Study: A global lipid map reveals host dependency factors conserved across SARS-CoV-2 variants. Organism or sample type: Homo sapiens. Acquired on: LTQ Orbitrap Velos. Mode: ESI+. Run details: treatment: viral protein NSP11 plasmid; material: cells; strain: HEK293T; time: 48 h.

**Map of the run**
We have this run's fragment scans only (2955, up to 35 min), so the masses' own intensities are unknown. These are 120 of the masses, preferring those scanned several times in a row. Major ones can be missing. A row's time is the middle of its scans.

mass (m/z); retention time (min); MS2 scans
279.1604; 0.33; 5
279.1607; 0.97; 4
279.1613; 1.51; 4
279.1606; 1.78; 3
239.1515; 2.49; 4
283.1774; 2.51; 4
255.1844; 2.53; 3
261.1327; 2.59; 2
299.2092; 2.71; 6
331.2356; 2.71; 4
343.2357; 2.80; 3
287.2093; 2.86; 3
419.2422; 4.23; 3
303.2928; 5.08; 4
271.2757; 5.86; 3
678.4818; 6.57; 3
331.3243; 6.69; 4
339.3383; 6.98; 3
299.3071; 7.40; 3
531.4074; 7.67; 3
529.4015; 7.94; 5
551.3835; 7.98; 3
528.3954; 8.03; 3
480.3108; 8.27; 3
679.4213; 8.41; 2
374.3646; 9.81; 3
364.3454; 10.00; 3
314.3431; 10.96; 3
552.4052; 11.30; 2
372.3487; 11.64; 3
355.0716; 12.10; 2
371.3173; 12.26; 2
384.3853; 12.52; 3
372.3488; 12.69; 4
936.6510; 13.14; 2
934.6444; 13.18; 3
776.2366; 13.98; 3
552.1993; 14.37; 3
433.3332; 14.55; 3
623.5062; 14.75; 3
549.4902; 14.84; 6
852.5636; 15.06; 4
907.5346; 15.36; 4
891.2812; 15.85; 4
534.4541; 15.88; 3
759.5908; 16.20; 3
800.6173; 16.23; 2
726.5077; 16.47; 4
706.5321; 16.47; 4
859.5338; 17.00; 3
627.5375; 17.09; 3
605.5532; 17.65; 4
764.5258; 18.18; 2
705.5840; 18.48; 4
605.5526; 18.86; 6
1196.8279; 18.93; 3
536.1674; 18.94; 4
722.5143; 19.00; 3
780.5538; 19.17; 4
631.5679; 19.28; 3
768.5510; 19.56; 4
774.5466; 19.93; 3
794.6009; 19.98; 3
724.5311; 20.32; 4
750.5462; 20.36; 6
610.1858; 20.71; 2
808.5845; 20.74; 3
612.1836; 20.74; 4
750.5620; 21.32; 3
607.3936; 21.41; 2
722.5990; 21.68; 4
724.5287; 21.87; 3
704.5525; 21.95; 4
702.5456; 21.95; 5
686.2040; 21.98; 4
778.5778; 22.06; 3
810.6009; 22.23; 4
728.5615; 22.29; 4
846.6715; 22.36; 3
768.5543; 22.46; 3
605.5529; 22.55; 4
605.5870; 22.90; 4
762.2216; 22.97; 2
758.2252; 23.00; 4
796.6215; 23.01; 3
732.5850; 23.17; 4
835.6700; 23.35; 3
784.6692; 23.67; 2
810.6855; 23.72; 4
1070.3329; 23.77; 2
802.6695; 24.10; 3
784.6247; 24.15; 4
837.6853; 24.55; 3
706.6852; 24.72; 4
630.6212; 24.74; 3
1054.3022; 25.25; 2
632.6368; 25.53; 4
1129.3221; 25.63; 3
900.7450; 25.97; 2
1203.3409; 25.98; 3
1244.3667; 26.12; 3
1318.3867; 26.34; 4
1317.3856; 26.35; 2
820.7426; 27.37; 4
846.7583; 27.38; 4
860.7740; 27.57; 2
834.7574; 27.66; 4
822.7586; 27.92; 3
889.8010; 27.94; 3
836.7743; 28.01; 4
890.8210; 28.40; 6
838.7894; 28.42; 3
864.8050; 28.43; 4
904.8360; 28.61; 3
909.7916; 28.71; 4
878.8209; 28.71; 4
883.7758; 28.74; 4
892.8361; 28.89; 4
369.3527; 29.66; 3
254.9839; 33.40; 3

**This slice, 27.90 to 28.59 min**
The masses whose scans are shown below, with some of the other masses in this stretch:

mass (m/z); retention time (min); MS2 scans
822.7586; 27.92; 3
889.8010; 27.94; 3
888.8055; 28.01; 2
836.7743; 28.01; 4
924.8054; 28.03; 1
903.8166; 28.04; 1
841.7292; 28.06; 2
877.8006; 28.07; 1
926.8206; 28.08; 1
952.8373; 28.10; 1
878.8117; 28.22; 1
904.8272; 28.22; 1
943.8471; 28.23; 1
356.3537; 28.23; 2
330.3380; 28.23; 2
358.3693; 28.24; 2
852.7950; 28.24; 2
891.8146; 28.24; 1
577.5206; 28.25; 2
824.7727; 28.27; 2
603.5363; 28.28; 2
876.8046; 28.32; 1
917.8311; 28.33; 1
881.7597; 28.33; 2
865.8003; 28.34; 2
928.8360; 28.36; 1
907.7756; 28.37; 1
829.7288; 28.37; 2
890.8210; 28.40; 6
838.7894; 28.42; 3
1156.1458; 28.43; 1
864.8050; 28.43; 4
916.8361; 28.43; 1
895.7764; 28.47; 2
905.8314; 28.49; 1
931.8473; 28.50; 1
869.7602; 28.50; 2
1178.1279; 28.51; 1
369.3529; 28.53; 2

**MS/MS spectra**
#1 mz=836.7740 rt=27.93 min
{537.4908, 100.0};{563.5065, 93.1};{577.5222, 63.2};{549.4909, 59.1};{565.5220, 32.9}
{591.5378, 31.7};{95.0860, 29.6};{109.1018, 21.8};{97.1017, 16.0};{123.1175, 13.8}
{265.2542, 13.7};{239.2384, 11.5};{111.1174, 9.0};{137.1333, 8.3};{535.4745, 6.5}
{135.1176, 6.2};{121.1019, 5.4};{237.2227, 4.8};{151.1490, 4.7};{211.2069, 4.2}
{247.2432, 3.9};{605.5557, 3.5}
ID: [M+NH4]+ of TG 49:1, C52H98O6 (rule-based lipid annotation).
Peaks:
  95.0860 C7H11+
  97.1017 C7H13+
  109.1018 C8H13+
  111.1174 C8H15+
  121.1019 C9H13+
  123.1175 C9H15+
  135.1176 C10H15+
  137.1333 C10H17+
  151.1490 C11H19+
  211.2069 C14H27O+
  237.2227 C16H29O+
  239.2384 C16H31O+
  265.2542 C18H33O+
  535.4745 C34H63O4+
  537.4908 C34H65O4+
  549.4909 C35H65O4+
  563.5065 C36H67O4+
  565.5220 C36H69O4+
  577.5222 C37H69O4+
  591.5378 C38H71O4+

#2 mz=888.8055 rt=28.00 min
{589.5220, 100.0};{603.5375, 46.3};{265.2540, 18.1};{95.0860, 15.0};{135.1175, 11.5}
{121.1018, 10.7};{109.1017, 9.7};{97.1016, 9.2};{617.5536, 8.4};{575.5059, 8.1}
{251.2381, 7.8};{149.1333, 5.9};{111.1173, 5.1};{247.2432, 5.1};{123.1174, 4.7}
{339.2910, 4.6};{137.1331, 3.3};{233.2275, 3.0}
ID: triacylglycerol; TG 53:3; C56H102O6; [M+NH4]+.
Peaks:
  95.0860 C7H11+
  97.1016 C7H13+
  109.1017 C8H13+
  111.1173 C8H15+
  121.1018 C9H13+
  123.1174 C9H15+
  135.1175 C10H15+
  149.1333 C11H17+
  247.2432 C18H31+
  251.2381 C17H31O+
  265.2540 C18H33O+
  339.2910 C21H39O3+
  575.5059 C37H67O4+
  589.5220 C38H69O4+
  603.5375 C39H71O4+
  617.5536 C40H73O4+

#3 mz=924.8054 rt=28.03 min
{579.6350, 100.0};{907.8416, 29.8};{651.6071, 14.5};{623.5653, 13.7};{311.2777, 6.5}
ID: Composition C59H106NO6+; not identified further.
Peaks:
  623.5653 C39H75O5+

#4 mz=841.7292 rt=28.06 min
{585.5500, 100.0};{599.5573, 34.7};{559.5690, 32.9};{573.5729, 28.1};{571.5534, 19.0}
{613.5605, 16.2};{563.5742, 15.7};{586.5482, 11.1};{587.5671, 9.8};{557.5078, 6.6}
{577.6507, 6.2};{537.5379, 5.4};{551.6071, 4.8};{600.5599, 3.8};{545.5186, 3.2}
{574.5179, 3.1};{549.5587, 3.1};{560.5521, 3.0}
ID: Appears at about the same time as scan 1, and together they fit one molecule, C52H98O6, as [M+NH4]+ there and [M+Na]+ here. The ion is then C52H98NaO6+.

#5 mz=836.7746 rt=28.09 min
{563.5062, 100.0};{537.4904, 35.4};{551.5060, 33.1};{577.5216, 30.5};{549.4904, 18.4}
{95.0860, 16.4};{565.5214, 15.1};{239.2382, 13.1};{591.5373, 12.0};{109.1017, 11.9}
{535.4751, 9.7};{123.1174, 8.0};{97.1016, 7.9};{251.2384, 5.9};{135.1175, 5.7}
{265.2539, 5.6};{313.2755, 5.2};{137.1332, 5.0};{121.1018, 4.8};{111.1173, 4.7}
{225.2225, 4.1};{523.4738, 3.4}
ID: Lipid: TG 49:1 (C52H98O6, [M+NH4]+).
Peaks:
  95.0860 C7H11+
  97.1016 C7H13+
  109.1017 C8H13+
  111.1173 C8H15+
  121.1018 C9H13+
  123.1174 C9H15+
  135.1175 C10H15+
  137.1332 C10H17+
  225.2225 C15H29O+
  239.2382 C16H31O+
  251.2384 C17H31O+
  265.2539 C18H33O+
  313.2755 C19H37O3+
  535.4751 C34H63O4+
  537.4904 C34H65O4+
  549.4904 C35H65O4+
  551.5060 C35H67O4+
  563.5062 C36H67O4+
  565.5214 C36H69O4+
  577.5216 C37H69O4+
  591.5373 C38H71O4+

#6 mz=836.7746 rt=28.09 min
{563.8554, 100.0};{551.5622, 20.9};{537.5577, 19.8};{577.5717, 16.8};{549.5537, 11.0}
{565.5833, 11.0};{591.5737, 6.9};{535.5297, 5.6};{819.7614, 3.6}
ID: Best ion formula, uncertain: C52H102NO6+. This scan alone may not settle the call. Much of the strong signal is not assigned to this ion.

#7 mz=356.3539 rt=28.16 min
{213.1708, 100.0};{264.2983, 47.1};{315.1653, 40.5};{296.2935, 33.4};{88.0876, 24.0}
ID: Composition C22H46NO2+; not identified further.

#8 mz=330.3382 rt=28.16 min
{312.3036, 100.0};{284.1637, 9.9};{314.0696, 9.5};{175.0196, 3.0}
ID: C20H44NO2+; most likely C20H40O2 as [M+NH4]+. No structure assigned.
Candidates for C20H40O2 [M+NH4]+, with the chance of each:
  eicosanoate, CCCCCCCCCCCCCCCCCCCC(=O)O: 49%
  ethyl stearate, CCCCCCCCCCCCCCCCCC(=O)OCC: 7%
  Octadecyl acetate, CCCCCCCCCCCCCCCCCCOC(C)=O: 4%
  Decyl decanoate, CCCCCCCCCCOC(=O)CCCCCCCCC: 4%
  other: 36%

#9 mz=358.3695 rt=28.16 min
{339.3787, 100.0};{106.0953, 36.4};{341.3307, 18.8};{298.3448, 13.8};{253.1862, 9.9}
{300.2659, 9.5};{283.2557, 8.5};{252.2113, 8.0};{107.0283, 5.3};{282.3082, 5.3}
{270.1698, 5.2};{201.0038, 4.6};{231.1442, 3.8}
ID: Best ion formula, uncertain: C22H48NO2+.

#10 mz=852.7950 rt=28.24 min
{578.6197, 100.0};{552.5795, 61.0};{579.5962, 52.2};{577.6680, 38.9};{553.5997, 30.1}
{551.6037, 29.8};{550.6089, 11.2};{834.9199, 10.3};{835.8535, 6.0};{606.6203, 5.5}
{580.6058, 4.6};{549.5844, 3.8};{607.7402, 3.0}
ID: Best ion formula, uncertain: C53H104NO6+. The selected precursor is its M+2 isotope peak.

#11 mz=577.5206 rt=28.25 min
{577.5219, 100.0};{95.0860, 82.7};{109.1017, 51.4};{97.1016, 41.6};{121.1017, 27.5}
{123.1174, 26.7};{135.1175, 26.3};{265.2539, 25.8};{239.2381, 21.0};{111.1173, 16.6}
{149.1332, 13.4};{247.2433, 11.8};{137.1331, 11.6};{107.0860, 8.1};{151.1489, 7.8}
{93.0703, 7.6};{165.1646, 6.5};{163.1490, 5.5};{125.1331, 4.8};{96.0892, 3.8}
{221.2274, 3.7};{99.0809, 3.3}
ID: Composition C37H69O4+; not identified further.
Peaks:
  93.0703 C7H9+
  95.0860 C7H11+
  97.1016 C7H13+
  107.0860 C8H11+
  109.1017 C8H13+
  111.1173 C8H15+
  121.1017 C9H13+
  123.1174 C9H15+
  125.1331 C9H17+
  135.1175 C10H15+
  137.1331 C10H17+
  149.1332 C11H17+
  151.1489 C11H19+
  163.1490 C12H19+
  165.1646 C12H21+
  221.2274 C16H29+
  239.2381 C16H31O+
  247.2433 C18H31+
  265.2539 C18H33O+
  577.5219 precursor

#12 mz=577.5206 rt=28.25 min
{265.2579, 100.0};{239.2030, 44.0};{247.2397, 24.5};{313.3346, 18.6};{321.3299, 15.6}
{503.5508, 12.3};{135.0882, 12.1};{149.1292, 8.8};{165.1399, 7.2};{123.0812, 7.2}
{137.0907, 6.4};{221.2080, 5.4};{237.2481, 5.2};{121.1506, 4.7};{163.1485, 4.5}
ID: Best ion formula, uncertain: C37H69O4+. Much of the strong signal is not assigned to this ion.

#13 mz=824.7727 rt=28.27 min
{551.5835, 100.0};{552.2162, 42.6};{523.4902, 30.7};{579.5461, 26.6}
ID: Best ion formula, uncertain: C51H102NO6+.

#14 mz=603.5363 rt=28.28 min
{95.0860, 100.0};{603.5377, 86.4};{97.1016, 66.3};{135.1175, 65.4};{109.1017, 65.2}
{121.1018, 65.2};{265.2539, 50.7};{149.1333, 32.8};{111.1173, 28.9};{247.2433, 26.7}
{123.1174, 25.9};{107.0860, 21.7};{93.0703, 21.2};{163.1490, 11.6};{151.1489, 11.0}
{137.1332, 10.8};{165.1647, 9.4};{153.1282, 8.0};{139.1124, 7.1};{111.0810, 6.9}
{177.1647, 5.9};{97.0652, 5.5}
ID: Composition C39H71O4+; not identified further.
Peaks:
  93.0703 C7H9+
  95.0860 C7H11+
  97.0652 C6H9O+
  97.1016 C7H13+
  107.0860 C8H11+
  109.1017 C8H13+
  111.0810 C7H11O+
  111.1173 C8H15+
  121.1018 C9H13+
  123.1174 C9H15+
  135.1175 C10H15+
  137.1332 C10H17+
  139.1124 C9H15O+
  149.1333 C11H17+
  151.1489 C11H19+
  153.1282 C10H17O+
  163.1490 C12H19+
  165.1647 C12H21+
  177.1647 C13H21+
  247.2433 C18H31+
  265.2539 C18H33O+
  603.5377 precursor

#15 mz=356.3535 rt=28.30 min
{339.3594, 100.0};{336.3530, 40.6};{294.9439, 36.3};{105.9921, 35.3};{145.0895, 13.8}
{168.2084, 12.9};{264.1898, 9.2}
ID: Best ion formula, uncertain: C22H46NO2+.

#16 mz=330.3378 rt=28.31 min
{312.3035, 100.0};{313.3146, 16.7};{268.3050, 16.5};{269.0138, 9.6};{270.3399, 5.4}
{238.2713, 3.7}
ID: Composition C20H44NO2+; not identified further.

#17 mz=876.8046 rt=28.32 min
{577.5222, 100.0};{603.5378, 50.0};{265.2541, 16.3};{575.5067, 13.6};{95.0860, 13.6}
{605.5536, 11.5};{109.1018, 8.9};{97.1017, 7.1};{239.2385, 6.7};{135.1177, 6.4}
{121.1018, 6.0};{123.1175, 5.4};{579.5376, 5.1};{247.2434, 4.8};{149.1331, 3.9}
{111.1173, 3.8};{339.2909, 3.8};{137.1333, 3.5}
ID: Level 3: TG 52:2 | C55H102O6 | [M+NH4]+.
Peaks:
  95.0860 C7H11+
  97.1017 C7H13+
  109.1018 C8H13+
  121.1018 C9H13+
  123.1175 C9H15+
  135.1177 C10H15+
  239.2385 C16H31O+
  247.2434 C18H31+
  265.2541 C18H33O+
  575.5067 C37H67O4+
  577.5222 C37H69O4+
  579.5376 C37H71O4+
  603.5378 C39H71O4+
  605.5536 C39H73O4+

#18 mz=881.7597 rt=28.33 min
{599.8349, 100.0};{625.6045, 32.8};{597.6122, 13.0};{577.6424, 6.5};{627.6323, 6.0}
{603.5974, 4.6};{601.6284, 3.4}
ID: Appears at about the same time as scan 17, and together they fit one molecule, C55H102O6, as [M+NH4]+ there and [M+Na]+ here. That would make the ion C55H102NaO6+.

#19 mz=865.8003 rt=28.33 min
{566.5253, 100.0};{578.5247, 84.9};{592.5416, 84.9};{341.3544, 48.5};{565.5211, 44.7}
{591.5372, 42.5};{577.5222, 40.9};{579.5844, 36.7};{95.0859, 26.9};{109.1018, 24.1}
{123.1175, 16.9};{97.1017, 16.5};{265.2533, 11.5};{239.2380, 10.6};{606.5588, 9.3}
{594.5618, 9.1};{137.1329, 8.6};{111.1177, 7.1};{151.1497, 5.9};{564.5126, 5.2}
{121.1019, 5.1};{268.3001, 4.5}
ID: Best ion formula, uncertain: C53H105N2O6+. This scan alone may not settle the call.
Peaks:
  95.0859 C7H11+
  97.1017 C7H13+
  109.1018 C8H13+
  111.1177 C8H15+
  121.1019 C9H13+
  123.1175 C9H15+
  137.1329 C10H17+
  151.1497 C11H19+
  239.2380 C16H31O+
  265.2533 C18H33O+
  268.3001 C18H38N+
  341.3544 C21H45N2O+
  565.5211 C36H69O4+
  577.5222 C37H69O4+
  579.5844 C37H75N2O2+
  591.5372 C38H71O4+

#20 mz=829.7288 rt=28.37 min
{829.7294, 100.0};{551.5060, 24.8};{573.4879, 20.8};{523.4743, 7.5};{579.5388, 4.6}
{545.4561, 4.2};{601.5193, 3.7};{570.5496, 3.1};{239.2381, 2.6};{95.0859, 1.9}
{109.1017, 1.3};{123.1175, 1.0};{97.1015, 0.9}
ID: Best ion formula, uncertain: C51H98NaO6+.
Peaks:
  95.0859 C7H11+
  109.1017 C8H13+
  123.1175 C9H15+
  239.2381 C16H31O+
  545.4561 C33H62NaO4+
  573.4879 C35H66NaO4+
  579.5388 C37H71O4+
  601.5193 C37H70NaO4+
  829.7294 precursor

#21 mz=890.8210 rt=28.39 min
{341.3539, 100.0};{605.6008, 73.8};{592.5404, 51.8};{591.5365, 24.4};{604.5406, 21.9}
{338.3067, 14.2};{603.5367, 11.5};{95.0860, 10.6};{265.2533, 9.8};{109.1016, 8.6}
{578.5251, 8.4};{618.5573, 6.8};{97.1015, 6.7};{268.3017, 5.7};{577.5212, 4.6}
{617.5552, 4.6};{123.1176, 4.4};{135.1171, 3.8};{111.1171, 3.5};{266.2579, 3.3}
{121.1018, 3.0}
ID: Lipid: TG 53:2 (C56H104O6, [M+NH4]+). Only the total of carbons and double bonds is known.
Peaks:
  95.0860 C7H11+
  97.1015 C7H13+
  109.1016 C8H13+
  123.1176 C9H15+
  265.2533 C18H33O+
  268.3017 C18H38N+
  338.3067 C21H40NO2+
  577.5212 C37H69O4+
  591.5365 C38H71O4+
  603.5367 C39H71O4+
  617.5552 C40H73O4+

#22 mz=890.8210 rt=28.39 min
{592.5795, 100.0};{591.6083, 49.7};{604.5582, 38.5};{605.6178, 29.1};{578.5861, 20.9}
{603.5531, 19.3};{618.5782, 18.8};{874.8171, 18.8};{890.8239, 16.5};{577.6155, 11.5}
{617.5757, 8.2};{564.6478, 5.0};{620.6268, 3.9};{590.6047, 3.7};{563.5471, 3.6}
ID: Best ion formula, uncertain: C56H108NO6+.

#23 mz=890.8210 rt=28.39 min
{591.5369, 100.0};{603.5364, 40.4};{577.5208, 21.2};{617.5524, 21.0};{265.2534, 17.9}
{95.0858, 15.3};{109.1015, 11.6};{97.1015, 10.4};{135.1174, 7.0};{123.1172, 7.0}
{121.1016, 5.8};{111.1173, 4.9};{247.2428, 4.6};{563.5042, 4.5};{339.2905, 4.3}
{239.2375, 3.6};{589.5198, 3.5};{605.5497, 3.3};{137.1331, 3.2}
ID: Lipid: TG 53:2 (C56H104O6, [M+NH4]+).
Peaks:
  95.0858 C7H11+
  97.1015 C7H13+
  109.1015 C8H13+
  111.1173 C8H15+
  121.1016 C9H13+
  123.1172 C9H15+
  135.1174 C10H15+
  247.2428 C18H31+
  265.2534 C18H33O+
  339.2905 C21H39O3+
  563.5042 C36H67O4+
  577.5208 C37H69O4+
  591.5369 C38H71O4+
  603.5364 C39H71O4+
  617.5524 C40H73O4+

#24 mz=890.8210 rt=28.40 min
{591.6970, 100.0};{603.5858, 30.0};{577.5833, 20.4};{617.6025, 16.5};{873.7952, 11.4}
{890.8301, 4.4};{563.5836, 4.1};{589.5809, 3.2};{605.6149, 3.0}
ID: Best ion formula, uncertain: C56H108NO6+.

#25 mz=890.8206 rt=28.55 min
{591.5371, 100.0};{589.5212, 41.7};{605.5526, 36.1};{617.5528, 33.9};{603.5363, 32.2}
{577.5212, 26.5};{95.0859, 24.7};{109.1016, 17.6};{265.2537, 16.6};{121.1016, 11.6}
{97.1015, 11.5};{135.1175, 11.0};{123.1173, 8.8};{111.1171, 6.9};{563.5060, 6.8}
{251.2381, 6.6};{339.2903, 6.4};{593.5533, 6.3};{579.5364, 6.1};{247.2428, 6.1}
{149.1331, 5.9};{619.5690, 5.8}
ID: [M+NH4]+ of TG 53:2, C56H104O6 (rule-based lipid annotation).
Peaks:
  95.0859 C7H11+
  97.1015 C7H13+
  109.1016 C8H13+
  111.1171 C8H15+
  121.1016 C9H13+
  123.1173 C9H15+
  135.1175 C10H15+
  149.1331 C11H17+
  247.2428 C18H31+
  251.2381 C17H31O+
  265.2537 C18H33O+
  339.2903 C21H39O3+
  563.5060 C36H67O4+
  577.5212 C37H69O4+
  579.5364 C37H71O4+
  589.5212 C38H69O4+
  591.5371 C38H71O4+
  593.5533 C38H73O4+
  603.5363 C39H71O4+
  605.5526 C39H73O4+
  617.5528 C40H73O4+
  619.5690 C40H75O4+

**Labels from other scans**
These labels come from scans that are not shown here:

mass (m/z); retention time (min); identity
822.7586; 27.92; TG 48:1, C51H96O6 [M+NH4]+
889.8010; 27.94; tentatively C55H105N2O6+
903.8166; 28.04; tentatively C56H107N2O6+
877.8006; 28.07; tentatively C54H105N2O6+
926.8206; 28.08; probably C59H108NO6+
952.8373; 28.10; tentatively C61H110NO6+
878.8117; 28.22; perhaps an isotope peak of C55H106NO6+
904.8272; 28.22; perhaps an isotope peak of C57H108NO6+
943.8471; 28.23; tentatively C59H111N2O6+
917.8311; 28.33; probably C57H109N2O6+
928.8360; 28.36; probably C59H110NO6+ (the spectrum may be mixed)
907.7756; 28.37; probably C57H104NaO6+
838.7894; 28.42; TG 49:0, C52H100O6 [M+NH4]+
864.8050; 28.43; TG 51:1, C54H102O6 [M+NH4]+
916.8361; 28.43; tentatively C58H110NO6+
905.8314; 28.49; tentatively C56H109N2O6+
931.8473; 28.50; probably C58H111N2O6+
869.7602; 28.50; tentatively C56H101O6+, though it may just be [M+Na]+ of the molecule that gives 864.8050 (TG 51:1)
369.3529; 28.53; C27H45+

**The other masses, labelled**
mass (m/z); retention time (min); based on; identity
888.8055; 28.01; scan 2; TG 53:3, C56H102O6 [M+NH4]+
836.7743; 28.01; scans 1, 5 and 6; TG 49:1, C52H98O6 [M+NH4]+
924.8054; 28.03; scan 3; C59H106NO6+
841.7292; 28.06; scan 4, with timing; probably [M+Na]+ of the molecule that gives 836.7743 (TG 49:1)
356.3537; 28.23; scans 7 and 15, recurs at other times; probably C22H46NO2+ (perhaps background, or a peak's tail)
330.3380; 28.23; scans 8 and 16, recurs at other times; probably C20H40O2 [M+NH4]+ (perhaps background, or a peak's tail)
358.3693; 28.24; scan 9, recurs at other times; tentatively C22H48NO2+ (perhaps background, or a peak's tail)
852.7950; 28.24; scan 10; perhaps an isotope peak of C53H104NO6+
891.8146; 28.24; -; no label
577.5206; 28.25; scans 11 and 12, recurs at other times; C37H69O4+ (perhaps background, or a peak's tail)
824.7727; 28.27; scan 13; tentatively C51H102NO6+
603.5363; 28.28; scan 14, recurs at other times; C39H71O4+ (perhaps background, or a peak's tail)
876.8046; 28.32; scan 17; TG 52:2, C55H102O6 [M+NH4]+
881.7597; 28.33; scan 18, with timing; probably [M+Na]+ of the molecule that gives 876.8046 (TG 52:2)
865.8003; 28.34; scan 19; tentatively C53H105N2O6+
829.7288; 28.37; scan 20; tentatively C51H98NaO6+
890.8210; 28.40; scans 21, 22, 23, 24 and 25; TG 53:2, C56H104O6 [M+NH4]+
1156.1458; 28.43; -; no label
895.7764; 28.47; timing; probably [M+Na]+ of the molecule that gives 890.8210 (TG 53:2)
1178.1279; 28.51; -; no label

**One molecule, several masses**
- At 28.01 min, 2 masses probably come from one molecule, TG 49:1 (C52H98O6): 836.7743 [M+NH4]+ and 841.7292 [M+Na]+.
- At 28.32 min, 2 masses probably come from one molecule, TG 52:2 (C55H102O6): 876.8046 [M+NH4]+ and 881.7597 [M+Na]+.
- At 28.40 min, 2 masses probably come from one molecule, TG 53:2 (C56H104O6): 890.8210 [M+NH4]+ and 895.7764 [M+Na]+.